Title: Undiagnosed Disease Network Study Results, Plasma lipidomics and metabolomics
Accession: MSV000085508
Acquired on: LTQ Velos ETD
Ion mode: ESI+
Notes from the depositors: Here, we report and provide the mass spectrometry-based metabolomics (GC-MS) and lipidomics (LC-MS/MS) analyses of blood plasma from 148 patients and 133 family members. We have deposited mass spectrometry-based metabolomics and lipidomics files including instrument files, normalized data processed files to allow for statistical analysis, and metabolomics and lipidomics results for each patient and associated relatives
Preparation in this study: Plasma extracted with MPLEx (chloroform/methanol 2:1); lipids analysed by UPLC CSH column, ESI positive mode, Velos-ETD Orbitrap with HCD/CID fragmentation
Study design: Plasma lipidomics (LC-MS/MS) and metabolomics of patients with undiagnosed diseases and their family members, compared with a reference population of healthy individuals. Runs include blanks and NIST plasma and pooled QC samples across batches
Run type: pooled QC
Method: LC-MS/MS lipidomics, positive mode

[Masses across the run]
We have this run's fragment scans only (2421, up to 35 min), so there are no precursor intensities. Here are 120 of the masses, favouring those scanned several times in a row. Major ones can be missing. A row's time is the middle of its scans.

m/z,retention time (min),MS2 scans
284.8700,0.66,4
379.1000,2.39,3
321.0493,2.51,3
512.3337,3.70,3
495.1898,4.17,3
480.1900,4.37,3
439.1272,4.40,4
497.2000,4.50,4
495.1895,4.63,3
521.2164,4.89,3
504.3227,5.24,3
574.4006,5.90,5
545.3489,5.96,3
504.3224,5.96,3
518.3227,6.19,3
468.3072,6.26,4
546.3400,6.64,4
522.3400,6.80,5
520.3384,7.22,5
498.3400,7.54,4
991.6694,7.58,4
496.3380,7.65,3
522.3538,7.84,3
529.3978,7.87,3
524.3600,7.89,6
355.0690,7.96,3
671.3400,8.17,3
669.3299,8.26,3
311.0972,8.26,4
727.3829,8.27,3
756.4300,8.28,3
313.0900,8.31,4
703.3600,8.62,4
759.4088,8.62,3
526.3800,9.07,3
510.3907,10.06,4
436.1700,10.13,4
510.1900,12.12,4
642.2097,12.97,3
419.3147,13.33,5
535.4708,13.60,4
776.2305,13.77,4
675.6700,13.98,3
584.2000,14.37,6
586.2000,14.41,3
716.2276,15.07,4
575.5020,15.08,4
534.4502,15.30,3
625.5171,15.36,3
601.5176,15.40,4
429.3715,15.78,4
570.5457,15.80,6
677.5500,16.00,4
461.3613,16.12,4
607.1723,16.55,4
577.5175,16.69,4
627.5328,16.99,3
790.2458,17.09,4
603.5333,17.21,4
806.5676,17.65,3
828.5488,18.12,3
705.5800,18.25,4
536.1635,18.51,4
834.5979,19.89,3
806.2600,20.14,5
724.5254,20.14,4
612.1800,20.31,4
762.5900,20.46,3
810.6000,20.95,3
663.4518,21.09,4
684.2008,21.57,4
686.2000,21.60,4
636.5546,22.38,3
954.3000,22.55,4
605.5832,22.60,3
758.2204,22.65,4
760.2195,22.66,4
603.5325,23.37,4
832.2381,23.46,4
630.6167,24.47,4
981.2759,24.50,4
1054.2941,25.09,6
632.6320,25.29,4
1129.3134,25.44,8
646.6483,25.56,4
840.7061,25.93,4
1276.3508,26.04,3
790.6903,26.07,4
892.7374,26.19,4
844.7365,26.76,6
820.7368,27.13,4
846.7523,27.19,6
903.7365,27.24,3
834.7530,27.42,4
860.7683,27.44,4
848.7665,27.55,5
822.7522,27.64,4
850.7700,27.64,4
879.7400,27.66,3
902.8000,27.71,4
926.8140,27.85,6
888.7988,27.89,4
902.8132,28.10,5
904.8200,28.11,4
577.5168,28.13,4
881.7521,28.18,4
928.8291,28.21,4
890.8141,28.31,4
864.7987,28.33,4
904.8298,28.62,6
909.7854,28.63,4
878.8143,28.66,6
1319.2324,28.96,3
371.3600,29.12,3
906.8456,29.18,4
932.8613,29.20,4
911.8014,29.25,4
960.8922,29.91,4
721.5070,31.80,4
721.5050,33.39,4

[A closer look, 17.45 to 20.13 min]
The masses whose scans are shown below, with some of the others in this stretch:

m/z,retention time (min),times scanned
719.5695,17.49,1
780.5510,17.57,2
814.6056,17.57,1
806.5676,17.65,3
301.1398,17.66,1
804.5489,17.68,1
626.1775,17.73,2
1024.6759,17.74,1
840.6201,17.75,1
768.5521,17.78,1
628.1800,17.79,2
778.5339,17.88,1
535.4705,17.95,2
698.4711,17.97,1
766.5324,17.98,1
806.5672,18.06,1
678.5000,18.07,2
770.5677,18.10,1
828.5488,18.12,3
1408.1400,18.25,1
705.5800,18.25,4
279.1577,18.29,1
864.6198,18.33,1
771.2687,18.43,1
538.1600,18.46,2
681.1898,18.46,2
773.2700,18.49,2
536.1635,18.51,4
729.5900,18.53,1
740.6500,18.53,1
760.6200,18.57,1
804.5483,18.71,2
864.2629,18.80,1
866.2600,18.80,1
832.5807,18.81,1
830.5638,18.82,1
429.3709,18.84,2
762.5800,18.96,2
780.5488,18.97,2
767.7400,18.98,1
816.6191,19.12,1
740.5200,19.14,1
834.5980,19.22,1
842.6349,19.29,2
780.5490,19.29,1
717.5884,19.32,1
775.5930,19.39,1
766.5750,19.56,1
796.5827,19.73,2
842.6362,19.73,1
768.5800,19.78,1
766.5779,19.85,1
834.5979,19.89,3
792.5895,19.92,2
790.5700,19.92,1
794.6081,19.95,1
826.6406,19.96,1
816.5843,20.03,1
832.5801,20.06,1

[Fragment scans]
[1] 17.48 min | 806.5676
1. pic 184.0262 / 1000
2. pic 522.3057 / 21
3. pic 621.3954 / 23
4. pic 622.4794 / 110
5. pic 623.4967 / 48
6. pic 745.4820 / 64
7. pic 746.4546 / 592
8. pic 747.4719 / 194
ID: Ion formula probably C46H81NO8P+. Some main peaks are unassigned, so the spectrum may be mixed.

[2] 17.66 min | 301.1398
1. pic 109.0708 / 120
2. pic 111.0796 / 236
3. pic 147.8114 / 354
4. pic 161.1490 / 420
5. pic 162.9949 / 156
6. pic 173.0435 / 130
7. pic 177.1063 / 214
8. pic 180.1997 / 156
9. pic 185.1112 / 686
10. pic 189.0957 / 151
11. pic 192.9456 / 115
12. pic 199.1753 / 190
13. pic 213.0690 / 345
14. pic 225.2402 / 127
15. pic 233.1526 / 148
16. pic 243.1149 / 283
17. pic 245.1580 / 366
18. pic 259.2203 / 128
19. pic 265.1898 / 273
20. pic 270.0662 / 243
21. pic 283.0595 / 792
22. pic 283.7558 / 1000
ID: Ion formula C16H22NaO4+; adduct and structure open. Another ion of the same compound would help confirm this.

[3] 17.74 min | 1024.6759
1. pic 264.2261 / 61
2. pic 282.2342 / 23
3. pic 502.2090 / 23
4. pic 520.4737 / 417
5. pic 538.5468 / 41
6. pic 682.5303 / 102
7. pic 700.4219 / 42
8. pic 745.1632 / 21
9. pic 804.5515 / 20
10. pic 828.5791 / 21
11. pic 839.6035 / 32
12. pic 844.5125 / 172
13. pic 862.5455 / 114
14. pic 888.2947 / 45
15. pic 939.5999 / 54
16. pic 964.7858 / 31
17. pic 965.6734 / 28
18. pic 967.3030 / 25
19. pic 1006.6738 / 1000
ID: Ion formula probably C52H98NO18+.

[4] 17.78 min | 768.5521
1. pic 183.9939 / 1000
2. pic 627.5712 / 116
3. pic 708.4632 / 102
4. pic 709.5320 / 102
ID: Ion formula probably C43H79NO8P+.
Peak formulas, by exact mass:
- 627.5712 C42H75O3+

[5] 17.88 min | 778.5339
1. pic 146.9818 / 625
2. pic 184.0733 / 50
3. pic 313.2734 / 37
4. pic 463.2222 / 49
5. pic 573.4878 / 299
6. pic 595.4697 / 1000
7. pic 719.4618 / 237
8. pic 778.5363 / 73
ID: Ion formula probably C42H78NNaO8P+. (p = 0.51). Likely class: Glycerophospholipids.
Peak formulas, by exact mass:
- 146.9818 C2H5NaO4P+
- 463.2222 C23H37NaO6P+
- 573.4878 C37H65O4+
- 719.4618 C39H69NaO8P+ (C3H9N lost)
- 778.5363 C42H78NNaO8P+ precursor

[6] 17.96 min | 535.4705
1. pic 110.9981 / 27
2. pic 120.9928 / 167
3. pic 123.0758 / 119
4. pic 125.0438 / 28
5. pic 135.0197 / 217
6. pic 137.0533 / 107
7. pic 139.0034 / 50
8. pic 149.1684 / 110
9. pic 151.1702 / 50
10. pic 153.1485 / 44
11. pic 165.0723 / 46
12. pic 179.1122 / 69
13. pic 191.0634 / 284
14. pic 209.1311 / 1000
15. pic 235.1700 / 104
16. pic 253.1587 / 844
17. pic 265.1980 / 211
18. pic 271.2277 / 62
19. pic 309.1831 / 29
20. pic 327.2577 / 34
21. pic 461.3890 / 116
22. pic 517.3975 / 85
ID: Ion formula C34H63O4+; adduct and structure open. A better scan would help confirm this.

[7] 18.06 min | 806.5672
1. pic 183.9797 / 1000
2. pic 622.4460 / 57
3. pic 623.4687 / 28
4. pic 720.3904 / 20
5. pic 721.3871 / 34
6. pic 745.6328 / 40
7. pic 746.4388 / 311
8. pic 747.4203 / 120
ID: C46H81NO8P+; most likely C46H80NO8P as [M+H]+. No structure assigned. (p = 0.93). Likely class: Glycerophospholipids. A better scan would help confirm this.
Peak formulas, by exact mass:
- 622.4460 C32H65NO8P+

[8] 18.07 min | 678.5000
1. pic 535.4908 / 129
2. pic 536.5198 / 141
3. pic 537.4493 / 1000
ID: Ion formula probably C44H69ClNO2+. A better scan would help confirm this.

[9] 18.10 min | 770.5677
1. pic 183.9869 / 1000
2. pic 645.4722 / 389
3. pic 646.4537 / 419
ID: Ion formula probably C43H81NO8P+. A better scan would help confirm this.

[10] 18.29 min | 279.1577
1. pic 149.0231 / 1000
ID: C16H23O4+; most likely C16H22O4 as [M+H]+. No structure assigned. (p = 0.83). Likely class: Benzene and substituted derivatives.
Peak formulas, by exact mass:
- 149.0231 C8H5O3+

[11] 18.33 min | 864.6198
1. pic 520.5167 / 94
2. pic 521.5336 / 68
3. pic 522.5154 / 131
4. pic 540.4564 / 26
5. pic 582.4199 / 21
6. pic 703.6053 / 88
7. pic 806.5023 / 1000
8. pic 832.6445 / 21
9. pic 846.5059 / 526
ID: Ion formula probably C46H88NO13+. The selected precursor is its M+2 isotope peak.

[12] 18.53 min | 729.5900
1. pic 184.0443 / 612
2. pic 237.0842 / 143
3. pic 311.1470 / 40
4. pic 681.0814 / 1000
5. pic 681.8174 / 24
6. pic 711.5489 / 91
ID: Ion formula probably C41H82N2O6P+. A better scan would help confirm this. Some main peaks are unassigned, so the spectrum may be mixed.

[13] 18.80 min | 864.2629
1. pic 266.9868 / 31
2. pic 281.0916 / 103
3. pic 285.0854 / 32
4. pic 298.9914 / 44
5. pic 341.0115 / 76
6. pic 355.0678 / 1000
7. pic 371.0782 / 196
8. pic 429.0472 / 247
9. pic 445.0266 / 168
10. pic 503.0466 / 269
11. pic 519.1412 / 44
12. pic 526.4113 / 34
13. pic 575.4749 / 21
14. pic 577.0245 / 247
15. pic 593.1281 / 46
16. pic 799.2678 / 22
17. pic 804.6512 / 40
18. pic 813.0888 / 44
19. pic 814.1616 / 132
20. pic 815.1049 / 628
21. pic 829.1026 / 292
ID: Reads as siloxane background ion. A better scan would help confirm this. (p = 0.93)

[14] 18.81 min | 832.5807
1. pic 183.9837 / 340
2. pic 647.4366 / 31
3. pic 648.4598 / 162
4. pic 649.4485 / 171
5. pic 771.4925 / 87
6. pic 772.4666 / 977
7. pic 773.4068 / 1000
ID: Ion formula probably C48H83NO8P+. A better scan would help confirm this. Some main peaks are unassigned, so the spectrum may be mixed.

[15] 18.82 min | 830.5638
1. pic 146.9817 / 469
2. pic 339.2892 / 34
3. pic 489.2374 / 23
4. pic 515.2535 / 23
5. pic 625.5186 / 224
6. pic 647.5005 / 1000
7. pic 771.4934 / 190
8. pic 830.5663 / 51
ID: C46H82NNaO8P+; most likely C46H82NO8P as [M+Na]+. No structure assigned. (p = 0.78). Likely class: Glycerophospholipids.
Peak formulas, by exact mass:
- 146.9817 C2H5NaO4P+
- 625.5186 C41H69O4+
- 771.4934 C43H73NaO8P+ (C3H9N lost)
- 830.5663 C46H82NNaO8P+ precursor

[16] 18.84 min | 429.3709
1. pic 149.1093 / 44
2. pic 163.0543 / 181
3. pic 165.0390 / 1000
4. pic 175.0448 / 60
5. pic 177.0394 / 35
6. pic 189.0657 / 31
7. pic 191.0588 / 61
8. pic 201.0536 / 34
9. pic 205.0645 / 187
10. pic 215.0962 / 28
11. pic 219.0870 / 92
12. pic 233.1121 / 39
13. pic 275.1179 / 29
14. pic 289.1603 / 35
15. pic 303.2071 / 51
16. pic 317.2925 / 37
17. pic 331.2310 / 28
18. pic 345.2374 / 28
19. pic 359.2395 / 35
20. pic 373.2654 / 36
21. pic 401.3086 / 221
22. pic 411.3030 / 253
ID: Ion formula C29H49O2+; adduct and structure open. A better scan would help confirm this. Some main peaks are unassigned, so the spectrum may be mixed.

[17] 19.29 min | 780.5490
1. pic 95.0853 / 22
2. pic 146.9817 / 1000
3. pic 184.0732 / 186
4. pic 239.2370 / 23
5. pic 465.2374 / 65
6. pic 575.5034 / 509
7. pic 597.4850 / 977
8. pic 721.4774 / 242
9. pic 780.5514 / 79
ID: C42H80NNaO8P+; most likely C42H80NO8P as [M+Na]+. No structure assigned. (p = 0.83). Likely class: Glycerophospholipids.
Peak formulas, by exact mass:
- 146.9817 C2H5NaO4P+
- 465.2374 C23H39NaO6P+
- 575.5034 C37H67O4+
- 721.4774 C39H71NaO8P+ (C3H9N lost)
- 780.5514 C42H80NNaO8P+ precursor

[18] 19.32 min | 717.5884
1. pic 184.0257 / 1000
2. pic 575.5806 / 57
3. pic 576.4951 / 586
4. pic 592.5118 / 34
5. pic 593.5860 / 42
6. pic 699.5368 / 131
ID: Ion formula probably C40H82N2O6P+. A better scan would help confirm this.

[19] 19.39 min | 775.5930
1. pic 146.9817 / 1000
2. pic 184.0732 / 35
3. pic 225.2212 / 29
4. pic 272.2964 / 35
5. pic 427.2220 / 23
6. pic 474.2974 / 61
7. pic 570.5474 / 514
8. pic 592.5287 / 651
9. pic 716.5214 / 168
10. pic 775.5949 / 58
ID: Ion formula probably C42H84N2O8P+. A better scan would help confirm this. (p = 0.79).
Peak formulas, by exact mass:
- 474.2974 C24H45NO6P+
- 592.5287 C37H70NO4+
- 716.5214 C39H75NO8P+ (C3H9N lost)
- 775.5949 C42H84N2O8P+ precursor

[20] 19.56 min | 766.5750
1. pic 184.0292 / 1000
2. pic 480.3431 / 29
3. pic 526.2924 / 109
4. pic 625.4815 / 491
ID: Ion formula probably C44H81NO7P+. A better scan would help confirm this. (p = 0.69).
Peak formulas, by exact mass:
- 184.0292 C8H9O3P+•
- 526.2924 C27H45NO7P+
- 625.4815 C36H68NO5P+•

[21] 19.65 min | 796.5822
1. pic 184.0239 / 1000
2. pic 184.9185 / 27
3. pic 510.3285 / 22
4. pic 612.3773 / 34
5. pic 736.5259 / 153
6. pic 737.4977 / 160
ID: Ion formula probably C45H83NO8P+.
Peak formulas, by exact mass:
- 184.0239 C7H6NO5+
- 736.5259 C42H75NO7P+ (C3H8O lost)

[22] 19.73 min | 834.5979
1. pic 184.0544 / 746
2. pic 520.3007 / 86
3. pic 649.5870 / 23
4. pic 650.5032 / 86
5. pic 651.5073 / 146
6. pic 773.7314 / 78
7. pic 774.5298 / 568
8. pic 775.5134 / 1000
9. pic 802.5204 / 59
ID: Ion formula probably C48H85NO8P+. A better scan would help confirm this. Some main peaks are unassigned, so the spectrum may be mixed.

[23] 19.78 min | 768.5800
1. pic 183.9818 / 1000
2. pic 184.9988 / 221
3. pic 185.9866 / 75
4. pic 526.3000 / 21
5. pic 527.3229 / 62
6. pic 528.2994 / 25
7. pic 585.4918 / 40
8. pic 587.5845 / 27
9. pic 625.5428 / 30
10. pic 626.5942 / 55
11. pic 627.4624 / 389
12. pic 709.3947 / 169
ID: Ion formula probably C44H81NO7P+. The selected precursor is its M+2 isotope peak.

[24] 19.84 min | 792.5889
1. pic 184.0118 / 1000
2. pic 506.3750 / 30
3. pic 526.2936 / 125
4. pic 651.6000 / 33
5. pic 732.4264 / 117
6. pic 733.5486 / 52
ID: Ion formula probably C46H83NO7P+. A better scan would help confirm this.

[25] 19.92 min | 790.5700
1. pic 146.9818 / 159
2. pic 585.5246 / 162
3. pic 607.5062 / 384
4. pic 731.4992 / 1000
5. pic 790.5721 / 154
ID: C44H82NNaO7P+; most likely C44H82NO7P as [M+Na]+. No structure assigned. (p = 0.77). Likely class: Glycerophospholipids.
Peak formulas, by exact mass:
- 146.9818 C2H5NaO4P+
- 585.5246 C39H69O3+
- 731.4992 C41H73NaO7P+ (C3H9N lost)
- 790.5721 C44H82NNaO7P+ precursor

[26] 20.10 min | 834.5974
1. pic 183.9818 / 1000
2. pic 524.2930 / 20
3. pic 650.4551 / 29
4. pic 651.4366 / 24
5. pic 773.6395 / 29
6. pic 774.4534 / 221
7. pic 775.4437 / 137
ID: Ion formula probably C48H85NO8P+. A better scan would help confirm this. Some main peaks are unassigned, so the spectrum may be mixed.

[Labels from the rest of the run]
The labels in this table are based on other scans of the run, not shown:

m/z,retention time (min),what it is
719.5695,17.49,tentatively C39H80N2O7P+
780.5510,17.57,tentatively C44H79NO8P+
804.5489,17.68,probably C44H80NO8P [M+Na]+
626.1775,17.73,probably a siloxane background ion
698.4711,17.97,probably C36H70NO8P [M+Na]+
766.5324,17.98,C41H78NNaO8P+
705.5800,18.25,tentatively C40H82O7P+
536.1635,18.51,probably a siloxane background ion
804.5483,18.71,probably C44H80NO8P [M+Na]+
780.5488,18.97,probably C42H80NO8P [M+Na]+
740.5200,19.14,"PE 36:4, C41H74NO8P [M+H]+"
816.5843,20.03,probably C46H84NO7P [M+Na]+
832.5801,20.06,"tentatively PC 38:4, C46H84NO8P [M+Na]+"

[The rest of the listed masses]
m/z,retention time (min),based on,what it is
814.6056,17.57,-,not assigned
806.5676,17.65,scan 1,tentatively C46H81NO8P+ (the spectrum may be mixed)
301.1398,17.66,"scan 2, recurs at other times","probably C16H22NaO4+ (perhaps background, or a peak's tail)"
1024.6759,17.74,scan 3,tentatively C52H98NO18+
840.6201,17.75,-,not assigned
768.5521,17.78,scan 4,tentatively C43H79NO8P+
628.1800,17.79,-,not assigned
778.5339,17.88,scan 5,tentatively C42H78NNaO8P+
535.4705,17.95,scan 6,probably C34H63O4+
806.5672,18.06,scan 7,probably C46H80NO8P [M+H]+
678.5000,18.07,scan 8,tentatively C44H69ClNO2+
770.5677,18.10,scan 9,tentatively C43H81NO8P+
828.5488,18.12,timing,probably [M+Na]+ of the molecule that gives 806.5672 (C46H80NO8P)
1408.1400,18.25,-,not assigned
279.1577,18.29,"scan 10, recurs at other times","probably C16H22O4 [M+H]+ (perhaps background, or a peak's tail)"
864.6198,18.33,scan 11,perhaps an isotope peak of C46H88NO13+
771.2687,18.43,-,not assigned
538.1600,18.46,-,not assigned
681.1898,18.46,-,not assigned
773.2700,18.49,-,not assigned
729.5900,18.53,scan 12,tentatively C41H82N2O6P+ (the spectrum may be mixed)
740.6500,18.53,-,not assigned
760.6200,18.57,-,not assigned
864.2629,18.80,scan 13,probably a siloxane background ion
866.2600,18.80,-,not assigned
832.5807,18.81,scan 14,tentatively C48H83NO8P+ (the spectrum may be mixed)
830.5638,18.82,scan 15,probably C46H82NO8P [M+Na]+
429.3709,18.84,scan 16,probably C29H49O2+ (the spectrum may be mixed)
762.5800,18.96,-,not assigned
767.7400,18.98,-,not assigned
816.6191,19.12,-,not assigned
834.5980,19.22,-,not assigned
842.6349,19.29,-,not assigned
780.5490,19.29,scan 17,probably C42H80NO8P [M+Na]+
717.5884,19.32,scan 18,tentatively C40H82N2O6P+
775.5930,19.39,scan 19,tentatively C42H84N2O8P+
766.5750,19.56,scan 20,tentatively C44H81NO7P+
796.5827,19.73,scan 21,tentatively C45H83NO8P+
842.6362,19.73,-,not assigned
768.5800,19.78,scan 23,perhaps an isotope peak of C44H81NO7P+
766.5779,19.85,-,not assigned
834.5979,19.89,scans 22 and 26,tentatively C48H85NO8P+ (the spectrum may be mixed)
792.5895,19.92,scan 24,tentatively C46H83NO7P+
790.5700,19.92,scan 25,probably C44H82NO7P [M+Na]+
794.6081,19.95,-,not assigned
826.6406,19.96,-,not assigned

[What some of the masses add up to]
- At 18.06 min, 2 masses probably come from one molecule, C46H80NO8P: 806.5672 [M+H]+ and 828.5488 [M+Na]+.